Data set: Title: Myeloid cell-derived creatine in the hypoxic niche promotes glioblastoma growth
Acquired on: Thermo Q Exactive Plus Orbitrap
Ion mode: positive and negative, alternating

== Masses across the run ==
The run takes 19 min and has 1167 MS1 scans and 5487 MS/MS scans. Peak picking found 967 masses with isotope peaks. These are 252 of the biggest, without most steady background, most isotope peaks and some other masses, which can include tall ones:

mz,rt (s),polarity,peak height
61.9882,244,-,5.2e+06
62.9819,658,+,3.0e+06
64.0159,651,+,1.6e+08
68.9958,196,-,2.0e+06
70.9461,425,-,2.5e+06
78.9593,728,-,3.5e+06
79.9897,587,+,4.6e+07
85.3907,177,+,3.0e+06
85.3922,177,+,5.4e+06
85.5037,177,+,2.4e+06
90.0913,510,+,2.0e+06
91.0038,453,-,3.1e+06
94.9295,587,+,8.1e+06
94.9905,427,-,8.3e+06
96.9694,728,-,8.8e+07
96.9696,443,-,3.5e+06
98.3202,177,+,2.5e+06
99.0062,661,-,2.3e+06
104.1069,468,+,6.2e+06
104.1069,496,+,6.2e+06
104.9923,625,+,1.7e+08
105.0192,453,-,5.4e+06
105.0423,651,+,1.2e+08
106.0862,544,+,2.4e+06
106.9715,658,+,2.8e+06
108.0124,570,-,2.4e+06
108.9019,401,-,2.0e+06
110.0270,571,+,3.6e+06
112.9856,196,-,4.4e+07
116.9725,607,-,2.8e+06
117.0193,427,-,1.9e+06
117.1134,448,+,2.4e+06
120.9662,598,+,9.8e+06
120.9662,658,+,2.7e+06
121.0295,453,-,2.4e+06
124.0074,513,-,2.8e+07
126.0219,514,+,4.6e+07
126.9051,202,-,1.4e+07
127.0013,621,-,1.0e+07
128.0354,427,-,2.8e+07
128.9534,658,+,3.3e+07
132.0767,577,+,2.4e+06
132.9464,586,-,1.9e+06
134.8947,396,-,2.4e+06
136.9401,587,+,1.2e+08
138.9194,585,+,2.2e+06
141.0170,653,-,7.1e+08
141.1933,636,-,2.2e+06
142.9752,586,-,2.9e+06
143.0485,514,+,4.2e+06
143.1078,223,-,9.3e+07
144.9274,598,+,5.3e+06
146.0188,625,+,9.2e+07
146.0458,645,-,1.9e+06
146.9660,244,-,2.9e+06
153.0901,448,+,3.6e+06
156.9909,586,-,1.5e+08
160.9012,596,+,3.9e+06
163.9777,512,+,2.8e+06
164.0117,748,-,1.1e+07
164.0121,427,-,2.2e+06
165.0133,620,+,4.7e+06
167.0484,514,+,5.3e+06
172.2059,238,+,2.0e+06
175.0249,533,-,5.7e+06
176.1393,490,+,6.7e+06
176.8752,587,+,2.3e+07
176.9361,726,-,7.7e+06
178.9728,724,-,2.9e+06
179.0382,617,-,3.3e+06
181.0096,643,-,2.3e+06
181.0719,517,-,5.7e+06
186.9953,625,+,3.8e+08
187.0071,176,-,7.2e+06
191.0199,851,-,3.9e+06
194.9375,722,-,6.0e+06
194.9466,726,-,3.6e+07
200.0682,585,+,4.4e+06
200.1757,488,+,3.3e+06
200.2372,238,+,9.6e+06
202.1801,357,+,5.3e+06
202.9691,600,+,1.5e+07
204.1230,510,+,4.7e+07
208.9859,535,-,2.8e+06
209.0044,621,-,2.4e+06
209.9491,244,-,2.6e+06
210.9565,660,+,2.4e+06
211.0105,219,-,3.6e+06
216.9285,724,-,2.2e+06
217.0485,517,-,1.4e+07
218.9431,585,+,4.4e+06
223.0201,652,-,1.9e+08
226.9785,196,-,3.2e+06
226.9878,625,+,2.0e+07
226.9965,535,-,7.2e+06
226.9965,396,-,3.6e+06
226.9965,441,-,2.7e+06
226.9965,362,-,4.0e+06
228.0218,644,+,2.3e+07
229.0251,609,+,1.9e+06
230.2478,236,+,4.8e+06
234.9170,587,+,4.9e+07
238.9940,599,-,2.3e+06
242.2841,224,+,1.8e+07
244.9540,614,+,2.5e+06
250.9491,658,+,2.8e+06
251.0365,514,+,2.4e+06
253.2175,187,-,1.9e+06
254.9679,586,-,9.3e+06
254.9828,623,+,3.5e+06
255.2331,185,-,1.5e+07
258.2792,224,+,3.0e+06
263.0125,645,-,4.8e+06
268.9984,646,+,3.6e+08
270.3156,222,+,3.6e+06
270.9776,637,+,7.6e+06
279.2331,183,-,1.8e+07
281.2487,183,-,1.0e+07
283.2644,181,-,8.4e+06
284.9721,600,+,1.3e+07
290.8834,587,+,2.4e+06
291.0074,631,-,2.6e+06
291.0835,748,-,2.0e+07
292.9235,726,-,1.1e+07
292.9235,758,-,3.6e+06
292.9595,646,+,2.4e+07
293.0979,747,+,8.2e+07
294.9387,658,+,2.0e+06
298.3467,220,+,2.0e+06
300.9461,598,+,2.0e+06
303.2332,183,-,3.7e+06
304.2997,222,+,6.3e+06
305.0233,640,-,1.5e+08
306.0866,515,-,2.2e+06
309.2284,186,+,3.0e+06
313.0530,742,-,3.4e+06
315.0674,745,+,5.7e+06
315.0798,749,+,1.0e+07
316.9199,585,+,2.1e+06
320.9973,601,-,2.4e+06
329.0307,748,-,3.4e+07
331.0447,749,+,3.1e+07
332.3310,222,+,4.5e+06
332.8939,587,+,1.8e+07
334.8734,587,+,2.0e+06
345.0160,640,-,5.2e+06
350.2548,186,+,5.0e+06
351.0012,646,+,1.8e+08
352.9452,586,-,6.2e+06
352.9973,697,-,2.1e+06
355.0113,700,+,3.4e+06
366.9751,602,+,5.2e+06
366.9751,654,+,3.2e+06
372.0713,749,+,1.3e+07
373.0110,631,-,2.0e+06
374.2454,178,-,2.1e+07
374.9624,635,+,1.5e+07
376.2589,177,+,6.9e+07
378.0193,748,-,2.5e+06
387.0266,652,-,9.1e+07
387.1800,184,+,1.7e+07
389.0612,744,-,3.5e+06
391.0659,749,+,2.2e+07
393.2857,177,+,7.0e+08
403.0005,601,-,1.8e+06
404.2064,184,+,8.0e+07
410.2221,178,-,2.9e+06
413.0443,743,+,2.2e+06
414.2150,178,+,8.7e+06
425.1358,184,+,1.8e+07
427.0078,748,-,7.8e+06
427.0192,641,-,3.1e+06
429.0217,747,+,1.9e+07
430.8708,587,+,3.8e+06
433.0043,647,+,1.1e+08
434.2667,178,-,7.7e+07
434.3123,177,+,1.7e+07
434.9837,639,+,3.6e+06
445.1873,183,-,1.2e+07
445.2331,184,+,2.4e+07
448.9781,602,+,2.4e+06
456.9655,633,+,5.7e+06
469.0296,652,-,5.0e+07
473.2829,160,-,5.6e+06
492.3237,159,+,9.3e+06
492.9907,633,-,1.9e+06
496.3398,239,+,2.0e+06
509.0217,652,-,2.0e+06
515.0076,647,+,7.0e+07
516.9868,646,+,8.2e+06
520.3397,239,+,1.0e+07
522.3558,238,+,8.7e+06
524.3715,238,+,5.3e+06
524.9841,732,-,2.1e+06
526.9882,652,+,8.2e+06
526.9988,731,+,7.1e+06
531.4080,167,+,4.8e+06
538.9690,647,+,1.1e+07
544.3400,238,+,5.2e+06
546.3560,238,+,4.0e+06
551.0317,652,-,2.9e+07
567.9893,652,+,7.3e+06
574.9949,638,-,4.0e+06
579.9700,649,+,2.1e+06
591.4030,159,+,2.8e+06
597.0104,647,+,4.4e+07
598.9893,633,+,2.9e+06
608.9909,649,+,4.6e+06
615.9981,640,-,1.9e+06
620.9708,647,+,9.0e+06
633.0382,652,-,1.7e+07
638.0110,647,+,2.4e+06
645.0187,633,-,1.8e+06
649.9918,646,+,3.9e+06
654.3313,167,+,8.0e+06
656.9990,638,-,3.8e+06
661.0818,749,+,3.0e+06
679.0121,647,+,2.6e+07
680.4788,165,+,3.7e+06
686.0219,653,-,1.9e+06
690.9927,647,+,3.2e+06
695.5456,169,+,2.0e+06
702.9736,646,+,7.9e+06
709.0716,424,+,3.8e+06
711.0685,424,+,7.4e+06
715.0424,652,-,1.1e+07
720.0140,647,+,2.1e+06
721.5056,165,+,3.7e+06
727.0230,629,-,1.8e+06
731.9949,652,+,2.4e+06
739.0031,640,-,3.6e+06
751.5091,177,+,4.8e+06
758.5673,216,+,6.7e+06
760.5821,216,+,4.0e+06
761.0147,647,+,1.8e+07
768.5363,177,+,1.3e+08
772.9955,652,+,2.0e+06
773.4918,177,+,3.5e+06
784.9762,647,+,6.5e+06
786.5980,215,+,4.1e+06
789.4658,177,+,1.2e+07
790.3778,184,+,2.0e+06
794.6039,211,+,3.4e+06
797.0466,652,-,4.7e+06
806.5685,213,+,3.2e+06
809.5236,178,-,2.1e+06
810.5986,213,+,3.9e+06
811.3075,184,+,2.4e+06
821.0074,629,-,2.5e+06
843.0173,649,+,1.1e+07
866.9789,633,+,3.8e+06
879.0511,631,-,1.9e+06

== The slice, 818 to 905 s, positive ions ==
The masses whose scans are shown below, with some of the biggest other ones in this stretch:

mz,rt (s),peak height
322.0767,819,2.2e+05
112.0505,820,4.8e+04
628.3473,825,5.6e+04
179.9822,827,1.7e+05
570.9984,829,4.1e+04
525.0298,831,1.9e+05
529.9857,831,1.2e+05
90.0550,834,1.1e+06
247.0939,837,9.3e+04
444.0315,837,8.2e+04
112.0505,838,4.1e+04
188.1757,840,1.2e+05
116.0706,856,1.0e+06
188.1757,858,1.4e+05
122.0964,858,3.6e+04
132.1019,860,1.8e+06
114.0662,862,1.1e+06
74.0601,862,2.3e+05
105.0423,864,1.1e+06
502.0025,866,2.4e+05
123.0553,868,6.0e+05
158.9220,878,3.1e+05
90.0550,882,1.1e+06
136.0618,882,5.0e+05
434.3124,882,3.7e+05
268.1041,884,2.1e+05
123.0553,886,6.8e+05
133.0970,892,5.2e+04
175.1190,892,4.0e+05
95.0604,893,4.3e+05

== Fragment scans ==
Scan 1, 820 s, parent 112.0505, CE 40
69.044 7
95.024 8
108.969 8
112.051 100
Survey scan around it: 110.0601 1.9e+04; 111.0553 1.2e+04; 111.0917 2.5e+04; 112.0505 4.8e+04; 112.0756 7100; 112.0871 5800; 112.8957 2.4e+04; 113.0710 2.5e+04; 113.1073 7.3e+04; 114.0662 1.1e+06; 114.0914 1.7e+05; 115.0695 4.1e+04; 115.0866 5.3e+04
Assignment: C4H6N3O+; most likely C4H5N3O as [M+H]+. No structure assigned.
Peaks: 112.051 = C4H6N3O+ (precursor); 95.024 = C4H3N2O+ (NH3 lost); 69.044 = C3H5N2+ (HNCO lost)
Possible structures for C4H5N3O [M+H]+ (probability): Cytosine, N=c1ccnc(O)[nH]1 0.36; Imexon, NC1=NC(=O)N2CC12 0.05; not listed 0.59

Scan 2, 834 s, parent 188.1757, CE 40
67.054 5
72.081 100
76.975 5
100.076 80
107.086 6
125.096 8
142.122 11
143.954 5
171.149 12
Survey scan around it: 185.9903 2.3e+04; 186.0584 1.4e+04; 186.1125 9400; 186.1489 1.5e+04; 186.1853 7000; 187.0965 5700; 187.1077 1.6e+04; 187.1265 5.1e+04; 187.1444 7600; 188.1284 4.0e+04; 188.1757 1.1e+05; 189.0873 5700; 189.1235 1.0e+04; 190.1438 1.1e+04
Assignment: [M+H]+ of C9H21N3O; a weak lead is N1-Acetylspermidine, CC(=O)NCCCNCCCCN or something close to it. Likely class: Carboximidic acids and derivatives.
Peaks: 171.149 = C9H19N2O+ (NH3 lost); 142.122 = C8H16NO+ (CH6N2 lost); 100.076 = C5H10NO+ (C4H12N2 lost); 72.081 = C4H10N+; 67.054 = C5H7+
Possible structures for C9H21N3O [M+H]+ (probability): N1-Acetylspermidine, CC(=O)NCCCNCCCCN 0.35; not listed 0.65

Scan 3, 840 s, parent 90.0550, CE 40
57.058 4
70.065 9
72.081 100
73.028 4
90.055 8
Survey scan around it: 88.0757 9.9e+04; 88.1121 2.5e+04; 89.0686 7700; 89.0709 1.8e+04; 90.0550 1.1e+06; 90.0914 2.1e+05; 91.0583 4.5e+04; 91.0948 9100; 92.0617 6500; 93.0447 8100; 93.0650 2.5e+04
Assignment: Tentative composition C3H8NO2+. Much of the strong signal is not assigned to this ion.

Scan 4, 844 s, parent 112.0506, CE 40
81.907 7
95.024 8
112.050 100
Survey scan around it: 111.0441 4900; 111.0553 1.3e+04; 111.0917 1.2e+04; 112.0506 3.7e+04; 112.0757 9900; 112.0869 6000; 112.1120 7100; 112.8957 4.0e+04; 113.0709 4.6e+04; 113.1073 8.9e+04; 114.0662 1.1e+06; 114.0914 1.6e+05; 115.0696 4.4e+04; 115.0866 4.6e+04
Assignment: C4H6N3O+; most likely C4H5N3O as [M+H]+. No structure assigned. This scan alone may not settle the call.
Peaks: 112.050 = C4H6N3O+ (precursor); 95.024 = C4H3N2O+ (NH3 lost)
Possible structures for C4H5N3O [M+H]+ (probability): Cytosine, N=c1ccnc(O)[nH]1 0.25; not listed 0.75

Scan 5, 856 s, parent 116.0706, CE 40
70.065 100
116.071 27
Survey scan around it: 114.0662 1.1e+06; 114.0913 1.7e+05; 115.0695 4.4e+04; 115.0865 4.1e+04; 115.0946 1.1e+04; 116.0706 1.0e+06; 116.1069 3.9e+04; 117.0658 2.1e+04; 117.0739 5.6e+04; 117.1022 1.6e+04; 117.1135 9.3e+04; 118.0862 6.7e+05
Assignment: [M+H]+ of C5H9NO2; probably Proline, O=C(O)C1CCCN1 or a near isomer. Likely class: Carboxylic acids and derivatives.
Peaks: 116.071 = C5H10NO2+ (precursor); 70.065 = C4H8N+ (CH2O2 lost)
Possible structures for C5H9NO2 [M+H]+ (probability): Proline, O=C(O)C1CCCN1 0.49; not listed 0.51

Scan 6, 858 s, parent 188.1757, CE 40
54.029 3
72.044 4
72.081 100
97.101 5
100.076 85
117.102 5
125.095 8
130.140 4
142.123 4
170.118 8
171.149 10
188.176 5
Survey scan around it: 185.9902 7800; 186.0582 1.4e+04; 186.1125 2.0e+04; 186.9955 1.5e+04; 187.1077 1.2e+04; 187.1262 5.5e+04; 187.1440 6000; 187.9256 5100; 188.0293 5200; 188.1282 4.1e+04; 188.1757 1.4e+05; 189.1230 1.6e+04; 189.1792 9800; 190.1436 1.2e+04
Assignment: [M+H]+ of C9H21N3O; probably N1-Acetylspermidine, CC(=O)NCCCNCCCCN or a near isomer. Likely class: Carboximidic acids and derivatives.
Peaks: 188.176 = C9H22N3O+ (precursor); 171.149 = C9H19N2O+ (NH3 lost); 142.123 = C8H16NO+ (CH6N2 lost); 117.102 = C5H13N2O+ (C4H9N lost); 100.076 = C5H10NO+ (C4H12N2 lost); 97.101 = C7H13+ (C2H9N3O lost); 72.081 = C4H10N+
Possible structures for C9H21N3O [M+H]+ (probability): N1-Acetylspermidine, CC(=O)NCCCNCCCCN 0.35; not listed 0.65

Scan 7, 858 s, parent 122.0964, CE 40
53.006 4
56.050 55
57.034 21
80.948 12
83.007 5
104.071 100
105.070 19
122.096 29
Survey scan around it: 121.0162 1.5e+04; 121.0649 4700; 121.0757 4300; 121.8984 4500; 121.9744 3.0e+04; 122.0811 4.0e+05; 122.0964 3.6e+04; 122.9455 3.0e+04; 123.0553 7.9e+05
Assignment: Ion formula C8H12N+; adduct and structure open. The spectrum may be mixed.

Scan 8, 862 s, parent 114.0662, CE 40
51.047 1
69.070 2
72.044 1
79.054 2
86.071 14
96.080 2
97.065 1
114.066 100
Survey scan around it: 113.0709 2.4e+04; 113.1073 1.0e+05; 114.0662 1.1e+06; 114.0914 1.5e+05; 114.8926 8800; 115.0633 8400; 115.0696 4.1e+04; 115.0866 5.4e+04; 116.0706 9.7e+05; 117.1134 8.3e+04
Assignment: [M+H]+ of C4H7N3O; a weak lead is Creatinine, CN1CC(=O)NC1=N or something close to it. Likely class: Carboxylic acids and derivatives.
Peaks: 114.066 = C4H8N3O+ (precursor); 86.071 = C3H8N3+ (CO lost); 72.044 = C3H6NO+ (CH2N2 lost)
Possible structures (probability): Creatinine, CN1CC(=O)NC1=N as [M+H]+ 0.37; Creatine, CN(CC(=O)O)C(=N)N as [M+H-H2O]+ 0.07; not listed 0.56

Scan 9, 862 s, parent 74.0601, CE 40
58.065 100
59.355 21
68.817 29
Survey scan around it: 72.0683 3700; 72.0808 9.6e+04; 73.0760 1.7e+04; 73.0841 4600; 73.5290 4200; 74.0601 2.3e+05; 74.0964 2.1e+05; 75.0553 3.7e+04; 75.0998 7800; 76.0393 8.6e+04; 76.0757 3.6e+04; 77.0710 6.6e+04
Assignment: Ion formula C3H8NO+; adduct and structure open. This scan alone may not settle the call.

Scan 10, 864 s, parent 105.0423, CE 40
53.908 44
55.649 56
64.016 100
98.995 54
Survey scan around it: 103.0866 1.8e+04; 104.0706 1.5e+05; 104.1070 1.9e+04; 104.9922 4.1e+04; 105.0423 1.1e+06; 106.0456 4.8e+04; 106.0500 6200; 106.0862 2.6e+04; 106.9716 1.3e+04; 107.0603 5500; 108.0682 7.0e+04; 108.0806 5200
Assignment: Tentative composition C4H6N2Na+. Much of the strong signal is not assigned to this ion.

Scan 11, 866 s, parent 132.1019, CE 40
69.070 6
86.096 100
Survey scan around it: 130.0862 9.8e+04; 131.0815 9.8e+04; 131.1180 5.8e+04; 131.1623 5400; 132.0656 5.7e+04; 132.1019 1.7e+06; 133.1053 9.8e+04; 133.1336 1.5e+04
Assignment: [M+H]+ of C6H13NO2; a weak lead is Isoleucine, CCC(C)C(N)C(=O)O or something close to it. Likely class: Carboxylic acids and derivatives.
Peaks: 86.096 = C5H12N+ (CH2O2 lost); 69.070 = C5H9+ (CH5NO2 lost)

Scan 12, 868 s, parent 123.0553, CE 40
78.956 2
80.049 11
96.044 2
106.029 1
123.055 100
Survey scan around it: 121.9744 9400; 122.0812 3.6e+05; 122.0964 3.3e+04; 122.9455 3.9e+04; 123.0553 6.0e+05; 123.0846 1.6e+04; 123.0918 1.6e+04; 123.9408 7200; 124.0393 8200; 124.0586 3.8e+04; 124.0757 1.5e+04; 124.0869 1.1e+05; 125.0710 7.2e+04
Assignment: Best structure, with high confidence: Nicotinamide, NC(=O)c1cccnc1 (C6H6N2O, [M+H]+). Likely class: Pyridines and derivatives.
Peaks: 123.055 = C6H7N2O+ (precursor); 106.029 = C6H4NO+ (NH3 lost); 96.044 = C5H6NO+ (HCN lost); 80.049 = C5H6N+ (HNCO lost)
Possible structures for C6H6N2O [M+H]+ (probability): Nicotinamide, NC(=O)c1cccnc1 0.91; not listed 0.09

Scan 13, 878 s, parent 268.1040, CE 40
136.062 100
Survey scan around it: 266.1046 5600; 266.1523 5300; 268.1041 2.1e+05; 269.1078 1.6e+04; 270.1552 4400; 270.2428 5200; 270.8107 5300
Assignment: Ion formula C10H14N5O4+; adduct and structure open.
Peaks: 136.062 = C5H6N5+
Possible structures for C10H13N5O4 [M+H]+ (probability): 2-(hydroxymethyl)-5-(2-imino-1H-purin-9-yl)oxolane-3,4-diol, N=c1nc2c(c[nH]1)ncn2C1OC(CO)C(O)C1O 0.19; Adenosine, Nc1ncnc2c1ncn2C1OC(CO)C(O)C1O 0.07; Nc1nncc2c1ncn2C1OC(CO)C(O)C1O 0.05; not listed 0.69

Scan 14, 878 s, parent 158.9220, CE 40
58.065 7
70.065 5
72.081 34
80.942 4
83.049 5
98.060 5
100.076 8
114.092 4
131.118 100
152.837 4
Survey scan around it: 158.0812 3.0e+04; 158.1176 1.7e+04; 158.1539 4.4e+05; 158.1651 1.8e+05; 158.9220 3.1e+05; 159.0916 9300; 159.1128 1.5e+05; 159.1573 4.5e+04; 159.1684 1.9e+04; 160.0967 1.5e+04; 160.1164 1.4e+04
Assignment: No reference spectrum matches. No formula scored well.

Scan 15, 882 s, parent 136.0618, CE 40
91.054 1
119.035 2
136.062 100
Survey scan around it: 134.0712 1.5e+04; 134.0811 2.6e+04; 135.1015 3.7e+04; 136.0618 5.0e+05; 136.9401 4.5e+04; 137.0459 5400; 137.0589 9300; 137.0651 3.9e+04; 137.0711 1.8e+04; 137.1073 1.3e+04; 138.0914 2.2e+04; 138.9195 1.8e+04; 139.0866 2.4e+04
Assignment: Ion formula C5H6N5+; adduct and structure open.
Peaks: 136.062 = C5H6N5+ (precursor); 119.035 = C5H3N4+ (NH3 lost)

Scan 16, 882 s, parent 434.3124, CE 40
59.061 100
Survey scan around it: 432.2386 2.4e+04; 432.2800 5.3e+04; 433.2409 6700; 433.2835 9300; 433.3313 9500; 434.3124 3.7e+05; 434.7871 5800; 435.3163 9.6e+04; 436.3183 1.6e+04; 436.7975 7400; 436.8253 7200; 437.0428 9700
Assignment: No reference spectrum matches. Candidate ion formulas, none certain: C23H40N5O3+, score 0.59. The first would be C23H39N5O3 as [M+H]+. By mass alone: 59.061 C2H7N2+.

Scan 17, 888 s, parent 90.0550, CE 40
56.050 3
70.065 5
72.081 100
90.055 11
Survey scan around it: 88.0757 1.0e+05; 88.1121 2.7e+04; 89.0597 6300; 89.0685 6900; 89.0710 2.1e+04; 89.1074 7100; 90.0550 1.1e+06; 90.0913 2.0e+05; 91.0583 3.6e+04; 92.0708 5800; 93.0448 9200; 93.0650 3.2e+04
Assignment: Ion formula C3H8NO2+; adduct and structure open. Much of the strong signal is not assigned to this ion.

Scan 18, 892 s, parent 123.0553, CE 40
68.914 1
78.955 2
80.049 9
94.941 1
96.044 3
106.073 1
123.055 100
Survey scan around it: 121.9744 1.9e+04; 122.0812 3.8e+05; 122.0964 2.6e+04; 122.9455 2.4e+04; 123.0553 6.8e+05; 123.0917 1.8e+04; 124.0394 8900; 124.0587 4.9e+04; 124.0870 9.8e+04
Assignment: [M+H]+ of C6H6N2O; probably Nicotinamide, NC(=O)c1cccnc1 or a near isomer. Likely class: Pyridines and derivatives.
Peaks: 123.055 = C6H7N2O+ (precursor); 96.044 = C5H6NO+ (HCN lost); 80.049 = C5H6N+ (HNCO lost)
Possible structures for C6H6N2O [M+H]+ (probability): Nicotinamide, NC(=O)c1cccnc1 0.46; not listed 0.54

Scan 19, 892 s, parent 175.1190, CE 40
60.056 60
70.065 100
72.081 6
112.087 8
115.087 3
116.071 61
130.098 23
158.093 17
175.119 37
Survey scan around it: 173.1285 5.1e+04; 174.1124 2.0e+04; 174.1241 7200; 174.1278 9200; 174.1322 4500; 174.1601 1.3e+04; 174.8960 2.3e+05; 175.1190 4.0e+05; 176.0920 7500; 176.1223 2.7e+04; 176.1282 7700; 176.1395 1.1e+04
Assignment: C6H14N4O2, seen as [M+H]+. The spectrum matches Arginine, N=C(N)NCCCC(N)C(=O)O (MSI level 2). Class: Carboxylic acids and derivatives.
Peaks: 175.119 = C6H15N4O2+ (precursor); 158.093 = C6H12N3O2+ (NH3 lost); 130.098 = C5H12N3O+ (CH3NO lost); 116.071 = C5H10NO2+ (CH5N3 lost); 115.087 = C5H11N2O+ (CH4N2O lost); 112.087 = C5H10N3+ (CH5NO2 lost); 72.081 = C4H10N+; 70.065 = C4H8N+

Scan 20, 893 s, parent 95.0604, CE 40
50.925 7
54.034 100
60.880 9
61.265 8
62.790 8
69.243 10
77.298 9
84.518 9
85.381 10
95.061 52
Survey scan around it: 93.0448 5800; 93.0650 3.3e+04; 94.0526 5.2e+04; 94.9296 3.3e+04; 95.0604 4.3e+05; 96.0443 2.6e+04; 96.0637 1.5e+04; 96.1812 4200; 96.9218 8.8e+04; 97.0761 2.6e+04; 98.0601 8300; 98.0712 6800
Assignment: Ion formula C5H7N2+; adduct and structure open. This scan alone may not settle the call.
Peaks: 95.061 = C5H7N2+ (precursor); 54.034 = C3H4N+ (C2H3N lost)

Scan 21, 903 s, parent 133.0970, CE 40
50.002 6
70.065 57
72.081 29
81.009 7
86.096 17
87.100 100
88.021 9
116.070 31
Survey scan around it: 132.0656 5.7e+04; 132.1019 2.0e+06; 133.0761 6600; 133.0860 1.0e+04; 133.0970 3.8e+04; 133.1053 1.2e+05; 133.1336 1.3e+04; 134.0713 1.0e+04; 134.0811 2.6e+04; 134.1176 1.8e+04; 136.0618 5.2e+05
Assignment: Ion formula C5H13N2O2+; adduct and structure open. Likely class: Carboxylic acids and derivatives. The spectrum may be mixed.
Peaks: 116.070 = C5H10NO2+ (NH3 lost); 72.081 = C4H10N+ (CH3NO2 lost); 70.065 = C4H8N+ (CH5NO2 lost); 50.002 = C3N+

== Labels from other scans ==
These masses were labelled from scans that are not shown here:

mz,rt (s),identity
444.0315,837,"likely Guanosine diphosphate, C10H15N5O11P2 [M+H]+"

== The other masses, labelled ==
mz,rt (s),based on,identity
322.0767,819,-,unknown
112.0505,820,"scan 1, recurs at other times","probably C4H5N3O [M+H]+ (perhaps background, or a peak's tail)"
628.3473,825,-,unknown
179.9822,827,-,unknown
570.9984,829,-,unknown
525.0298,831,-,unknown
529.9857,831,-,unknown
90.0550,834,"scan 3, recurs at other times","tentatively C3H8NO2+ (the spectrum may be mixed) (perhaps background, or a peak's tail)"
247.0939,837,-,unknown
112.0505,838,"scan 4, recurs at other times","probably C4H5N3O [M+H]+ (perhaps background, or a peak's tail)"
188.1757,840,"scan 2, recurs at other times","tentatively N1-Acetylspermidine or an isomer, C9H21N3O [M+H]+ (perhaps background, or a peak's tail)"
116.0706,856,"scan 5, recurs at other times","likely Proline or an isomer, C5H9NO2 [M+H]+ (perhaps background, or a peak's tail)"
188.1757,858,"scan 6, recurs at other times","likely N1-Acetylspermidine or an isomer, C9H21N3O [M+H]+ (perhaps background, or a peak's tail)"
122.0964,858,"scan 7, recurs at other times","probably C8H12N+ (the spectrum may be mixed) (perhaps background, or a peak's tail)"
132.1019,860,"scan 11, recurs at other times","tentatively Isoleucine or an isomer, C6H13NO2 [M+H]+ (perhaps background, or a peak's tail)"
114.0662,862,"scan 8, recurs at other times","tentatively Creatinine or an isomer, C4H7N3O [M+H]+ (perhaps background, or a peak's tail)"
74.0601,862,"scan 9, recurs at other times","probably C3H8NO+ (perhaps background, or a peak's tail)"
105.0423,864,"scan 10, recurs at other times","tentatively C4H6N2Na+ (the spectrum may be mixed) (perhaps background, or a peak's tail)"
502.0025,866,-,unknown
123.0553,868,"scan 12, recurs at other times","Nicotinamide, C6H6N2O [M+H]+ (perhaps background, or a peak's tail)"
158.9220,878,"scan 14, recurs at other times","unknown (perhaps background, or a peak's tail)"
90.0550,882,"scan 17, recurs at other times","probably C3H8NO2+ (the spectrum may be mixed) (perhaps background, or a peak's tail)"
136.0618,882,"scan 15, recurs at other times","C5H6N5+ (perhaps background, or a peak's tail)"
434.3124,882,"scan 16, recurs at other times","unknown (perhaps background, or a peak's tail)"
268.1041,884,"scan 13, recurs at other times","C10H14N5O4+ (perhaps background, or a peak's tail)"
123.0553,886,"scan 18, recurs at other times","likely Nicotinamide or an isomer, C6H6N2O [M+H]+ (perhaps background, or a peak's tail)"
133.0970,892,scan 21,C5H13N2O2+ (the spectrum may be mixed)
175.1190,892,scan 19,"putatively Arginine, C6H14N4O2 [M+H]+"
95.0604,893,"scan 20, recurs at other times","probably C5H7N2+ (perhaps background, or a peak's tail)"